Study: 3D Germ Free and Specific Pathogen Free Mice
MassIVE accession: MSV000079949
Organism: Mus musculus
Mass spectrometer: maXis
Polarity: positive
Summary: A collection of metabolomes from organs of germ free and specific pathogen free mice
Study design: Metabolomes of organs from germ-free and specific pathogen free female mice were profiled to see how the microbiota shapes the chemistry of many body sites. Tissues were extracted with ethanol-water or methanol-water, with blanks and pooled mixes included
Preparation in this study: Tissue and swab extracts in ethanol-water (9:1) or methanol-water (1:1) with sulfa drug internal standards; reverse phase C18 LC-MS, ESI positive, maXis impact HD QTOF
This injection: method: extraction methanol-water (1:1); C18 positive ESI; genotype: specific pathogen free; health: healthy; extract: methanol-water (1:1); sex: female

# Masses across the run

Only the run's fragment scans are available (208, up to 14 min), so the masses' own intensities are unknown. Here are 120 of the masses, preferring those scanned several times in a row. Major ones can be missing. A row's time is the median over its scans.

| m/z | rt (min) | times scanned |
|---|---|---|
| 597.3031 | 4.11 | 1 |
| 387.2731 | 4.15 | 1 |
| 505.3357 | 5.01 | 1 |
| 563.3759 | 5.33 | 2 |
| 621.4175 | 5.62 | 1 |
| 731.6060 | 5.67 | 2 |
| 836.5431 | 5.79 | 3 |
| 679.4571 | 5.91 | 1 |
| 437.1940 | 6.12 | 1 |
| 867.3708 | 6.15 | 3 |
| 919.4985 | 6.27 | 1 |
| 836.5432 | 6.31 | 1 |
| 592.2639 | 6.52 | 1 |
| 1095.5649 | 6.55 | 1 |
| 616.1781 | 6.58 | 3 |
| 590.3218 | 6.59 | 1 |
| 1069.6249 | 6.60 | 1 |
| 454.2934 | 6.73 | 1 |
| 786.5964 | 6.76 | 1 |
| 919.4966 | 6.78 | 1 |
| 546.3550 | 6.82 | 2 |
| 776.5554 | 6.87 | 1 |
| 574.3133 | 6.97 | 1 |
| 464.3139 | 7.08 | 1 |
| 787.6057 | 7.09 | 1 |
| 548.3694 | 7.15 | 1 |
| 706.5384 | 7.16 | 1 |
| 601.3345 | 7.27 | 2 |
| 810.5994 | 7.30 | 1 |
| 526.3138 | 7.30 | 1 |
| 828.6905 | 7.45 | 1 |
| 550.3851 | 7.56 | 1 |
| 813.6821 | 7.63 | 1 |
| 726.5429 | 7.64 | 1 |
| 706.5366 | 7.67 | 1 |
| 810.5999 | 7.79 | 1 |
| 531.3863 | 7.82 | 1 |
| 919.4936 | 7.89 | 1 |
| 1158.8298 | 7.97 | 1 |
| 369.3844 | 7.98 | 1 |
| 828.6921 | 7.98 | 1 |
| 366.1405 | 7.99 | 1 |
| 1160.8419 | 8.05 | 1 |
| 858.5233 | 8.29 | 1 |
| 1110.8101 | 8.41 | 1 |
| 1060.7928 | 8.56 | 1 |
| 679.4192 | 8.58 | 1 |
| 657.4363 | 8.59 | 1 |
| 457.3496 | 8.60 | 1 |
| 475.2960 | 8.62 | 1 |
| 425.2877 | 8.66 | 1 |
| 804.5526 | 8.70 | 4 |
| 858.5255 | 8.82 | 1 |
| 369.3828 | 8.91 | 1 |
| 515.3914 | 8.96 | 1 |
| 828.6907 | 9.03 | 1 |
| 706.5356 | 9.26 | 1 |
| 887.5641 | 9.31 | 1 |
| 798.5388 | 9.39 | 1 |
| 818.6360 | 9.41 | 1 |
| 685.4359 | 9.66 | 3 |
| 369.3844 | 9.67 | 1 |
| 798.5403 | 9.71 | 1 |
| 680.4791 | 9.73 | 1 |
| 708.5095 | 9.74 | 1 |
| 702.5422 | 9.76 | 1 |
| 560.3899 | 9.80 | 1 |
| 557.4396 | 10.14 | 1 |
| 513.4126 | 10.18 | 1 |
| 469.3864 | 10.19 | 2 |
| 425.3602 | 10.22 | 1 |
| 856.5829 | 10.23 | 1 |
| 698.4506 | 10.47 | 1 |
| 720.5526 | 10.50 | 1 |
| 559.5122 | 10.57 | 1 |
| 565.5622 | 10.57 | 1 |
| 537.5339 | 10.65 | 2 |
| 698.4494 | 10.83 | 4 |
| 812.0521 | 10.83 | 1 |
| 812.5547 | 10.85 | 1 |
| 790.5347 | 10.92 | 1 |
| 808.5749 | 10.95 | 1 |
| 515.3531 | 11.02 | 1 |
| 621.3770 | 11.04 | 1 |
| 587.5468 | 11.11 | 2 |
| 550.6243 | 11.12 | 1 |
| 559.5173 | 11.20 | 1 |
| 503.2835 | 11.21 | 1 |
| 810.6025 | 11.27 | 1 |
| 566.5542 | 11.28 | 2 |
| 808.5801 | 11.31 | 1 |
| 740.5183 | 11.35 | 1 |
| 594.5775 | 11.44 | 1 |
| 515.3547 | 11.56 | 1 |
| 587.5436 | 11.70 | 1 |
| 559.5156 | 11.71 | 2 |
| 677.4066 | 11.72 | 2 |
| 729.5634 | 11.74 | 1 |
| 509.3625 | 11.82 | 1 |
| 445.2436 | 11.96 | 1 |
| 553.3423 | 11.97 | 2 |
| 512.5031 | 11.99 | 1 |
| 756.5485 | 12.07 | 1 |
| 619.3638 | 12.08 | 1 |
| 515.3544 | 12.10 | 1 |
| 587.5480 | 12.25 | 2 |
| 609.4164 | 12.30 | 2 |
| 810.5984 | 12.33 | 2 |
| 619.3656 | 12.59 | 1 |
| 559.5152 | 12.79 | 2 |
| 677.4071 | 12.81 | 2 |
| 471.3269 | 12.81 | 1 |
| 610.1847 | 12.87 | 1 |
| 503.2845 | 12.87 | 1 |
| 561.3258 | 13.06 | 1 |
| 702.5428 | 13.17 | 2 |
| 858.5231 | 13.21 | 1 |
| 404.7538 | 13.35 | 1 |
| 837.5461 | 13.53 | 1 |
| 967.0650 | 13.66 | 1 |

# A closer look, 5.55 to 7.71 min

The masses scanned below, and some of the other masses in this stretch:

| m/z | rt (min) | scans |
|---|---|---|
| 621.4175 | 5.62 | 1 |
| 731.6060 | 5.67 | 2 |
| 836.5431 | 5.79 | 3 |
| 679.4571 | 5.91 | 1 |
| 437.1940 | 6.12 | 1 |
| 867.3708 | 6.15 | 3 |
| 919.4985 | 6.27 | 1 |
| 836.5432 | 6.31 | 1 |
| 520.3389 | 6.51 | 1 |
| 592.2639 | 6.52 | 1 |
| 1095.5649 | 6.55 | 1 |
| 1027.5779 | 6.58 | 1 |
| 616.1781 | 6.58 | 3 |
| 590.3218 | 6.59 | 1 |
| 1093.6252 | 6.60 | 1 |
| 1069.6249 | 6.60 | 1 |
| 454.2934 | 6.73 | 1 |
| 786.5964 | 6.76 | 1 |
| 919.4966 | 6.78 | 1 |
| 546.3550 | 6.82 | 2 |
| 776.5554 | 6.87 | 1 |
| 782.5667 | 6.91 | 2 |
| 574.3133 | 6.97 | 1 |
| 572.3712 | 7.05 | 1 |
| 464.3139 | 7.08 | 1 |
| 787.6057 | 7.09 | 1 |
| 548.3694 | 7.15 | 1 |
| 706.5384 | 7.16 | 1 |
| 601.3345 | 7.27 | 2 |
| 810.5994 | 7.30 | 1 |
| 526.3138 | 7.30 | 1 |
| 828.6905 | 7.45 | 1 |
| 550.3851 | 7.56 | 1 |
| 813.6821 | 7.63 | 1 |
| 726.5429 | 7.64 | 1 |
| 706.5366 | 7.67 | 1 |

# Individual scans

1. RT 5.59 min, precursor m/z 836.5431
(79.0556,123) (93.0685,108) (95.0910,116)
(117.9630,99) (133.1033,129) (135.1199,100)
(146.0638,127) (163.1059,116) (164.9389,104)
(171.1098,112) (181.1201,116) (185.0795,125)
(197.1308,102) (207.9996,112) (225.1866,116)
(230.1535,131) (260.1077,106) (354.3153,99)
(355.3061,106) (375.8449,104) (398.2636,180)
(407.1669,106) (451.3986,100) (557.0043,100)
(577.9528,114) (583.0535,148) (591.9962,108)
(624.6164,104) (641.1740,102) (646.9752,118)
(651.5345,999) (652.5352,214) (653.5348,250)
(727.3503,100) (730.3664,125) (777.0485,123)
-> [M+H]+ of PS 40:6, C46H78NO10P (rule-based lipid annotation). Sum composition; the individual chains are not resolved.
Peak formulas, by exact mass:
653.5348 C39H73O7+
354.3153 C25H40N+
260.1077 C18H14NO+
230.1535 C15H20NO+
207.9996 C5H7NO6P+
197.1308 C8H22O3P+

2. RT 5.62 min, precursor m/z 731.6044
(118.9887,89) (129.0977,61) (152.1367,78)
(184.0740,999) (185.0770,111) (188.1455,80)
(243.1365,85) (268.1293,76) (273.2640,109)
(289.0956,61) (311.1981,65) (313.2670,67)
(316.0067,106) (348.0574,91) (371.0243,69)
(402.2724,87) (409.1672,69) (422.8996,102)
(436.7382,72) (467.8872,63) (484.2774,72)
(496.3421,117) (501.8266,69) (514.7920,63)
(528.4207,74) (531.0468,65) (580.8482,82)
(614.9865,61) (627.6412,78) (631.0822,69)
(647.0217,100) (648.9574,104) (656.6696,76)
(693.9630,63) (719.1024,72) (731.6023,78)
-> Level 3: SM 36:1;O2 | C41H83N2O6P | [M+H]+.
Peak formulas, by exact mass:
731.6023 C41H84N2O6P+ precursor
627.6412 C39H83N2O3+
528.4207 C30H59NO4P+
268.1293 C10H23NO5P+
118.9887 C3H4O3P+

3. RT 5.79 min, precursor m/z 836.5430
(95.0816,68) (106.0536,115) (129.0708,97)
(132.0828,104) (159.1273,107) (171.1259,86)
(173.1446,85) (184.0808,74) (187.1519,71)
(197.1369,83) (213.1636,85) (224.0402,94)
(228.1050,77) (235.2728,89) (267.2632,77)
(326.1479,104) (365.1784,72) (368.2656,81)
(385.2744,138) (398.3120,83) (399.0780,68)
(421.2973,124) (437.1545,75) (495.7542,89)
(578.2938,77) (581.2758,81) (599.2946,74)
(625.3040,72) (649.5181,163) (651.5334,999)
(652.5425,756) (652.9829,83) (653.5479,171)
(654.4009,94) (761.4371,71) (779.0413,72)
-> Level 3: PS 40:6 | C46H78NO10P | [M+H]+.
Peak formulas, by exact mass:
652.5425 C39H75NO4P+
599.2946 C30H48O10P+
385.2744 C25H37O3+
368.2656 C17H38NO7+
213.1636 C16H21+
129.0708 C10H9+

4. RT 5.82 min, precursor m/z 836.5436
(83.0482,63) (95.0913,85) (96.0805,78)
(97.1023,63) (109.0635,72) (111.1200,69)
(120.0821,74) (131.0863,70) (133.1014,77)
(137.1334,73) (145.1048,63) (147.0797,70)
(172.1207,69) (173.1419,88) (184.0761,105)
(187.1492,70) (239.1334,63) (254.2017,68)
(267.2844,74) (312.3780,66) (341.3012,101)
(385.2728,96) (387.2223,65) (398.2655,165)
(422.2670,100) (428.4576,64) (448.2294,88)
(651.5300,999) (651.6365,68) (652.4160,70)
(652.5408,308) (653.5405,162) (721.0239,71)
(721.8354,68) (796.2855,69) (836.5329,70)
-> PS 40:6, C46H78NO10P, [M+H]+; phosphatidylserine by its class-specific fragments.
Peak formulas, by exact mass:
652.5408 C39H75NO4P+
652.4160 C32H63NO10P+
398.2655 C18H41NO6P+
187.1492 C14H19+
147.0797 C10H11O+
137.1334 C10H17+
133.1014 C10H13+
131.0863 C10H11+
96.0805 C6H10N+
83.0482 C5H7O+

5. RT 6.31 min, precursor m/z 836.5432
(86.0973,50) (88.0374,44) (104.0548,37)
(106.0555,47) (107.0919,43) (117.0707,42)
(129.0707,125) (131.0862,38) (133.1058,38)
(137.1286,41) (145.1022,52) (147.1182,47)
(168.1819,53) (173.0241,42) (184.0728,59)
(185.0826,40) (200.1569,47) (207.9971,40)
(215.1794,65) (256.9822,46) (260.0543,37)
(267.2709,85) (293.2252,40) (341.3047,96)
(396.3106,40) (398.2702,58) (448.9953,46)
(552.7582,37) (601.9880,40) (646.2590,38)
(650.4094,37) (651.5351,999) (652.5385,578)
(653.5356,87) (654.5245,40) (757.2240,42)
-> [M+H]+ of PS 40:6, C46H78NO10P (rule-based lipid annotation).
Peak formulas, by exact mass:
653.5356 C39H73O7+
398.2702 C25H36NO3+
341.3047 C21H41O3+
215.1794 C16H23+
129.0707 C10H9+
117.0707 C9H9+

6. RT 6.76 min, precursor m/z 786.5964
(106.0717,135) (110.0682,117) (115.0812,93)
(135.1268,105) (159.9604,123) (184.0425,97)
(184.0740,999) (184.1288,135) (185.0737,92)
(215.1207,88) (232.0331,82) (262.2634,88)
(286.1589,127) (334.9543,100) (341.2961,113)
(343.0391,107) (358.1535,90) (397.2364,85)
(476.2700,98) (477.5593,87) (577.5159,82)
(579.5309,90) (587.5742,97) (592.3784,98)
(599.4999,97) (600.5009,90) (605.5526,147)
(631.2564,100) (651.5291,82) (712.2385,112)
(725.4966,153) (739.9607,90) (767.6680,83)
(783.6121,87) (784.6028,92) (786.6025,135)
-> Lipid: PC 36:2 (C44H84NO8P, [M+H]+).
Peak formulas, by exact mass:
786.6025 C44H85NO8P+ precursor
587.5742 C40H75O2+
577.5159 C37H69O4+
286.1589 C21H20N+

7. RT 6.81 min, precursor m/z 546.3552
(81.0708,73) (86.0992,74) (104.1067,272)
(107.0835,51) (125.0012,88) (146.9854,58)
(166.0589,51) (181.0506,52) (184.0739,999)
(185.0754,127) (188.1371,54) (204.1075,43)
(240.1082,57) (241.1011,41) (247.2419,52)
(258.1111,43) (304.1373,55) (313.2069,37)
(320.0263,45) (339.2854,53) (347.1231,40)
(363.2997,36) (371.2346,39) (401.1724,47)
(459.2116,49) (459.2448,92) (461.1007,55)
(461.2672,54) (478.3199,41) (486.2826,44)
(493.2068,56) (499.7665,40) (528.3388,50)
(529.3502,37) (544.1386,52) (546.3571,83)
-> Tentatively the lipid LPC 20:3 (C28H52NO7P, [M+H]+).
Peak formulas, by exact mass:
546.3571 C28H53NO7P+ precursor
461.2672 C23H42O7P+ loss of C5H11N
247.2419 C18H31+
241.1011 C19H13+
181.0506 C9H9O4+
104.1067 C5H14NO+
81.0708 C6H9+

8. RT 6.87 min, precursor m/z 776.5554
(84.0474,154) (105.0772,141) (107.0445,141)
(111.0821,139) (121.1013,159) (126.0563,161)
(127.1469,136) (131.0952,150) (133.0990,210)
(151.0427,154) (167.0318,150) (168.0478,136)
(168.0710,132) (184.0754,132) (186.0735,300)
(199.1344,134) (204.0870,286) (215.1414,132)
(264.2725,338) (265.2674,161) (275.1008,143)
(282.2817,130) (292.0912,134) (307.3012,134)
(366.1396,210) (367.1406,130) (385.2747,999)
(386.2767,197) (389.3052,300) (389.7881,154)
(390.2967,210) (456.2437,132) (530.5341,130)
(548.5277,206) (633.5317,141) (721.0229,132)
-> Ion formula probably C45H79NO7P+.

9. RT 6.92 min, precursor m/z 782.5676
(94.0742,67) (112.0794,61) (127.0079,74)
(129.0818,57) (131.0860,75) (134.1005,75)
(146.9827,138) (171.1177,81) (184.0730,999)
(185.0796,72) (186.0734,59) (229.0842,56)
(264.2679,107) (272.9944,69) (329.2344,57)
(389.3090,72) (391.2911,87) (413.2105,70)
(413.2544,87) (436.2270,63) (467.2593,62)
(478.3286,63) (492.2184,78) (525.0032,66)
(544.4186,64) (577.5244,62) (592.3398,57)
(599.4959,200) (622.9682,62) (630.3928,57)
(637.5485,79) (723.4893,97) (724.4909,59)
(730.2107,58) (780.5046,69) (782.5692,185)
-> Ion C44H81NO8P+, likely [M+H]+ of C44H80NO8P; structure open. Class: Glycerophospholipids.
Peak formulas, by exact mass:
782.5692 C44H81NO8P+ precursor
724.4909 C40H71NO8P+ loss of C4H10
478.3286 C24H49NO6P+
264.2679 C18H34N+
229.0842 C7H18O6P+
171.1177 C13H15+
131.0860 C10H11+

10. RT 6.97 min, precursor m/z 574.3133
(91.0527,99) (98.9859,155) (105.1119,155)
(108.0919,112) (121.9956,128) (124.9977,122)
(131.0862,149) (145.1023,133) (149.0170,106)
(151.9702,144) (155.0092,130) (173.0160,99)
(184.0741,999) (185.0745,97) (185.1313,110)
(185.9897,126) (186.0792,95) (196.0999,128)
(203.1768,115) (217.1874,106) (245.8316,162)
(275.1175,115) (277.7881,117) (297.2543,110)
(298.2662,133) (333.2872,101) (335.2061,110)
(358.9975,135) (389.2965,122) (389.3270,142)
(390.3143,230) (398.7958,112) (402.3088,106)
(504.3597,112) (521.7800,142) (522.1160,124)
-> Ion formula probably C28H49NO9P+.

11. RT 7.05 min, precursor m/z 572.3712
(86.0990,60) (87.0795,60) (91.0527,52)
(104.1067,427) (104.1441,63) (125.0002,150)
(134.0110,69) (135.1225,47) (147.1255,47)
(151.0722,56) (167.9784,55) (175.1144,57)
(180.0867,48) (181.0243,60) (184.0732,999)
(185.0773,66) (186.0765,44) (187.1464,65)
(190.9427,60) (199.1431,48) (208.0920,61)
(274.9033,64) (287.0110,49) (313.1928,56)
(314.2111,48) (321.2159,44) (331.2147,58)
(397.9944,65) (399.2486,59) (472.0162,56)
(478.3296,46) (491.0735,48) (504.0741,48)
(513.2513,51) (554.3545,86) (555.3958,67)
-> Fragments are those of a lysophosphatidylcholine. Mass fits LPC 22:4, C30H54NO7P, as [M+H]+.
Peak formulas, by exact mass:
478.3296 C24H49NO6P+ loss of C6H6O
399.2486 C18H40O7P+
314.2111 C20H28NO2+
313.1928 C17H30O3P+
125.0002 C2H6O4P+
104.1067 C5H14NO+
87.0795 C5H11O+

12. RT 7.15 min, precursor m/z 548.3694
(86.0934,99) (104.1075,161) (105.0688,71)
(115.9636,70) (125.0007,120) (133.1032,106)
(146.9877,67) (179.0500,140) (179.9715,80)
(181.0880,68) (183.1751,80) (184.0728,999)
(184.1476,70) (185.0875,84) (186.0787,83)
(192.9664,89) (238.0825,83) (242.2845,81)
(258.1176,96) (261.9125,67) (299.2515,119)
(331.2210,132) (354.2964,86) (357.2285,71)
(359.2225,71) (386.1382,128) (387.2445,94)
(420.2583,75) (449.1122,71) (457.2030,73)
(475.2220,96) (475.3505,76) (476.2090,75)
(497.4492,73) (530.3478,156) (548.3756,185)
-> LPC 20:2, C28H54NO7P, [M+H]+; lysophosphatidylcholine by its class-specific fragments.
Peak formulas, by exact mass:
548.3756 C28H55NO7P+ precursor
242.2845 C16H36N+
238.0825 C8H17NO5P+
183.1751 C12H23O+
179.0500 C13H7O+
125.0007 C2H6O4P+
104.1075 C5H14NO+

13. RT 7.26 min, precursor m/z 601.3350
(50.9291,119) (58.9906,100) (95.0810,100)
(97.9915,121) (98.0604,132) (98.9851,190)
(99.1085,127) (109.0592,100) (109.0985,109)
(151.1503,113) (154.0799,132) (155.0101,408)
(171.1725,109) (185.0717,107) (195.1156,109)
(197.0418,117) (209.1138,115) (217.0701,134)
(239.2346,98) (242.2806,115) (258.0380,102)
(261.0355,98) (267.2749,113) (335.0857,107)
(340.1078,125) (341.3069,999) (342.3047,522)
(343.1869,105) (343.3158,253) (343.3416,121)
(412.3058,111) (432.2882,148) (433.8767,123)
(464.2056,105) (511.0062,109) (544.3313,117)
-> Tentatively the lipid LPI 18:0 (C27H53O12P, [M+H]+). A better scan would help confirm this.
Peak formulas, by exact mass:
432.2882 C26H40O5+•
343.1869 C14H32O7P+
341.3069 C21H41O3+
261.0355 C6H14O9P+
258.0380 C10H10O8+•
217.0701 C9H13O6+
155.0101 C3H8O5P+
98.9851 H4O4P+

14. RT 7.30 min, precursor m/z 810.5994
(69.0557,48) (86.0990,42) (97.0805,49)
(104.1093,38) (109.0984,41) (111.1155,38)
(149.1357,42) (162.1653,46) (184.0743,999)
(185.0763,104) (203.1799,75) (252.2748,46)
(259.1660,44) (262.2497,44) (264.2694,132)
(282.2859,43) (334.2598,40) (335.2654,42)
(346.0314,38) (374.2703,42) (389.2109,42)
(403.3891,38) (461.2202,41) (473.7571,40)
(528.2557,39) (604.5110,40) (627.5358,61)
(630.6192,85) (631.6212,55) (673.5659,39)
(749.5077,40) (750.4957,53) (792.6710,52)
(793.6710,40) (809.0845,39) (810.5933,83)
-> PC 38:4, C46H84NO8P, [M+H]+; phosphatidylcholine by its class-specific fragments.
Peak formulas, by exact mass:
810.5933 C46H85NO8P+ precursor
630.6192 C42H80NO2+
627.5358 C41H71O4+
374.2703 C23H36NO3+
264.2694 C18H34N+
203.1799 C15H23+

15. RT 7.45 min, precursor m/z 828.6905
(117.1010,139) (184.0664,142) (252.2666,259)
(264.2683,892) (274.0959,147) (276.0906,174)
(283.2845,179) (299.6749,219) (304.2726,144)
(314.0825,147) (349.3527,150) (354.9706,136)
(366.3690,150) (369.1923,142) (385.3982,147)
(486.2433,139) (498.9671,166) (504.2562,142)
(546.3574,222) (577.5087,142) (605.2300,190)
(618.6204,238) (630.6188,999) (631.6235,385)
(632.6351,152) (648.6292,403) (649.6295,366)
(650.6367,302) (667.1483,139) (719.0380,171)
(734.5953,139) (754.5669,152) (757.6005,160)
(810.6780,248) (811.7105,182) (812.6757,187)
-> Likely the lipid HexCer 42:1;O3 (C48H93NO9, [M+H]+).
Peak formulas, by exact mass:
810.6780 C48H92NO8+ loss of H2O
650.6367 C46H82O+•
649.6295 C46H81O+
648.6292 C42H82NO3+
632.6351 C42H82NO2+
630.6188 C42H80NO2+
618.6204 C41H80NO2+
577.5087 C36H67NO4+•
369.1923 C19H29O7+
264.2683 C18H34N+

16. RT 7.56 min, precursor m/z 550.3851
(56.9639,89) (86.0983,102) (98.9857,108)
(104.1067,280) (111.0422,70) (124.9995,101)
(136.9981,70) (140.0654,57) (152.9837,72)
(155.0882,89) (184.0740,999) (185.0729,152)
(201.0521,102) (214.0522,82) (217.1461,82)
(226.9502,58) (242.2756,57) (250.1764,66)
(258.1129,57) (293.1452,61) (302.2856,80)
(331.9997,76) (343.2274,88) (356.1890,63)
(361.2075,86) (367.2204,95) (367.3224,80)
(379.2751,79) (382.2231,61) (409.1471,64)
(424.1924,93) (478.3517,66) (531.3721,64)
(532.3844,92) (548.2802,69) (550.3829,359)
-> lysophosphatidylcholine; LPC 20:1; C28H56NO7P; [M+H]+.
Peak formulas, by exact mass:
550.3829 C28H57NO7P+ precursor
367.3224 C23H43O3+
302.2856 C21H36N+
201.0521 C5H14O6P+
124.9995 C2H6O4P+
104.1067 C5H14NO+

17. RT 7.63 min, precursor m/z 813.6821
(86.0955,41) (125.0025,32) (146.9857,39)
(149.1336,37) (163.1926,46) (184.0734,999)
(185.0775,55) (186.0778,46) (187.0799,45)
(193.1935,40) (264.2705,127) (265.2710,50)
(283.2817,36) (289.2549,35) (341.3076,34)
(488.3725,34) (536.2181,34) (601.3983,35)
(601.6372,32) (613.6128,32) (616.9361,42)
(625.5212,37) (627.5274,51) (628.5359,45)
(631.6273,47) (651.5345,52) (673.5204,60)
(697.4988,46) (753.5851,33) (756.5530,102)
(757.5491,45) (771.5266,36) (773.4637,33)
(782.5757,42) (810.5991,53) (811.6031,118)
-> Likely the lipid SM 42:2;O2 (C47H93N2O6P, [M+H]+).
Peak formulas, by exact mass:
86.0955 C5H12N+

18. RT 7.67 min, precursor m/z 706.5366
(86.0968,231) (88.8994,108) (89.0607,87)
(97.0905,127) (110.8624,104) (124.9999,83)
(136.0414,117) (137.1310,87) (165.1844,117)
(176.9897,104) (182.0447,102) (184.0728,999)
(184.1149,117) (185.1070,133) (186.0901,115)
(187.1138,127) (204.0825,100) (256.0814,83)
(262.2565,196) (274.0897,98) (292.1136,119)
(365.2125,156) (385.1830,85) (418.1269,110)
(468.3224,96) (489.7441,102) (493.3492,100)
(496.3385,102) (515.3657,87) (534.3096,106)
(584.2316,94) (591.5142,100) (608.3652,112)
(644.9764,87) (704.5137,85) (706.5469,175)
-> [M+H]+ of PC 30:0, C38H76NO8P (rule-based lipid annotation).
Peak formulas, by exact mass:
496.3385 C24H51NO7P+
186.0901 C5H17NO4P+
182.0447 C8H8NO4+
124.9999 C2H6O4P+
86.0968 C5H12N+

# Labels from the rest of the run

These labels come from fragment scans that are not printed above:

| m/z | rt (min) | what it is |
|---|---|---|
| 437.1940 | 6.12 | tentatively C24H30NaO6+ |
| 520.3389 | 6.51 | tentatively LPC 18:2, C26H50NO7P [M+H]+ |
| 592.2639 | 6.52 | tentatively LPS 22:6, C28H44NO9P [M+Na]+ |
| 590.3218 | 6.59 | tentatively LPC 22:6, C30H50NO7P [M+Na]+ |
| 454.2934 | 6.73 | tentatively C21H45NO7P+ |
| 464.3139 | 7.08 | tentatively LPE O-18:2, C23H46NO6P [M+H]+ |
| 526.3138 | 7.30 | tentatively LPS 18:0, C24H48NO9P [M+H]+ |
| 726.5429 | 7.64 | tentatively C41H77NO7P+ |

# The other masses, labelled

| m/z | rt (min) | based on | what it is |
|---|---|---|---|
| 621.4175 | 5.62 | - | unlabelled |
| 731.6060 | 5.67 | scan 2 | SM 36:1;O2, C41H83N2O6P [M+H]+ |
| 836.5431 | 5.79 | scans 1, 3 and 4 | PS 40:6, C46H78NO10P [M+H]+ |
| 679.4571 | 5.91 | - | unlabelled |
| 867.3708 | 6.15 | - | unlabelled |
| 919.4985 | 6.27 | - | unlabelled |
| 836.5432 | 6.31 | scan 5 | PS 40:6, C46H78NO10P [M+H]+ |
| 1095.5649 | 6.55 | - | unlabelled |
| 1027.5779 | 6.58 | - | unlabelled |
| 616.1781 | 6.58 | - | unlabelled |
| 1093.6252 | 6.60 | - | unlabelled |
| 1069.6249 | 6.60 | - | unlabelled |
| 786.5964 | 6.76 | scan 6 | PC 36:2, C44H84NO8P [M+H]+ |
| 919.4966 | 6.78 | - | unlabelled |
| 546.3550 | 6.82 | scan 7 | tentatively LPC 20:3, C28H52NO7P [M+H]+ |
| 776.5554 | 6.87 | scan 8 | tentatively C45H79NO7P+ |
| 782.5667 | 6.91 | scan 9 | probably C44H80NO8P [M+H]+ |
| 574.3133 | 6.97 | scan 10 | tentatively C28H49NO9P+ |
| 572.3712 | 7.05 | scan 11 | LPC 22:4, C30H54NO7P [M+H]+ |
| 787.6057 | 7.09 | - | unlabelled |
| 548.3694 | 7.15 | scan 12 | LPC 20:2, C28H54NO7P [M+H]+ |
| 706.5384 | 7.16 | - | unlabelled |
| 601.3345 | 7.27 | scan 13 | tentatively LPI 18:0, C27H53O12P [M+H]+ |
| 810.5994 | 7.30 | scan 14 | PC 38:4, C46H84NO8P [M+H]+ |
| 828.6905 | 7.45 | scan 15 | likely HexCer 42:1;O3, C48H93NO9 [M+H]+ |
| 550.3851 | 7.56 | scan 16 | LPC 20:1, C28H56NO7P [M+H]+ |
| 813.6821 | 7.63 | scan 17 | likely SM 42:2;O2, C47H93N2O6P [M+H]+ |
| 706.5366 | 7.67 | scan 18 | PC 30:0, C38H76NO8P [M+H]+ |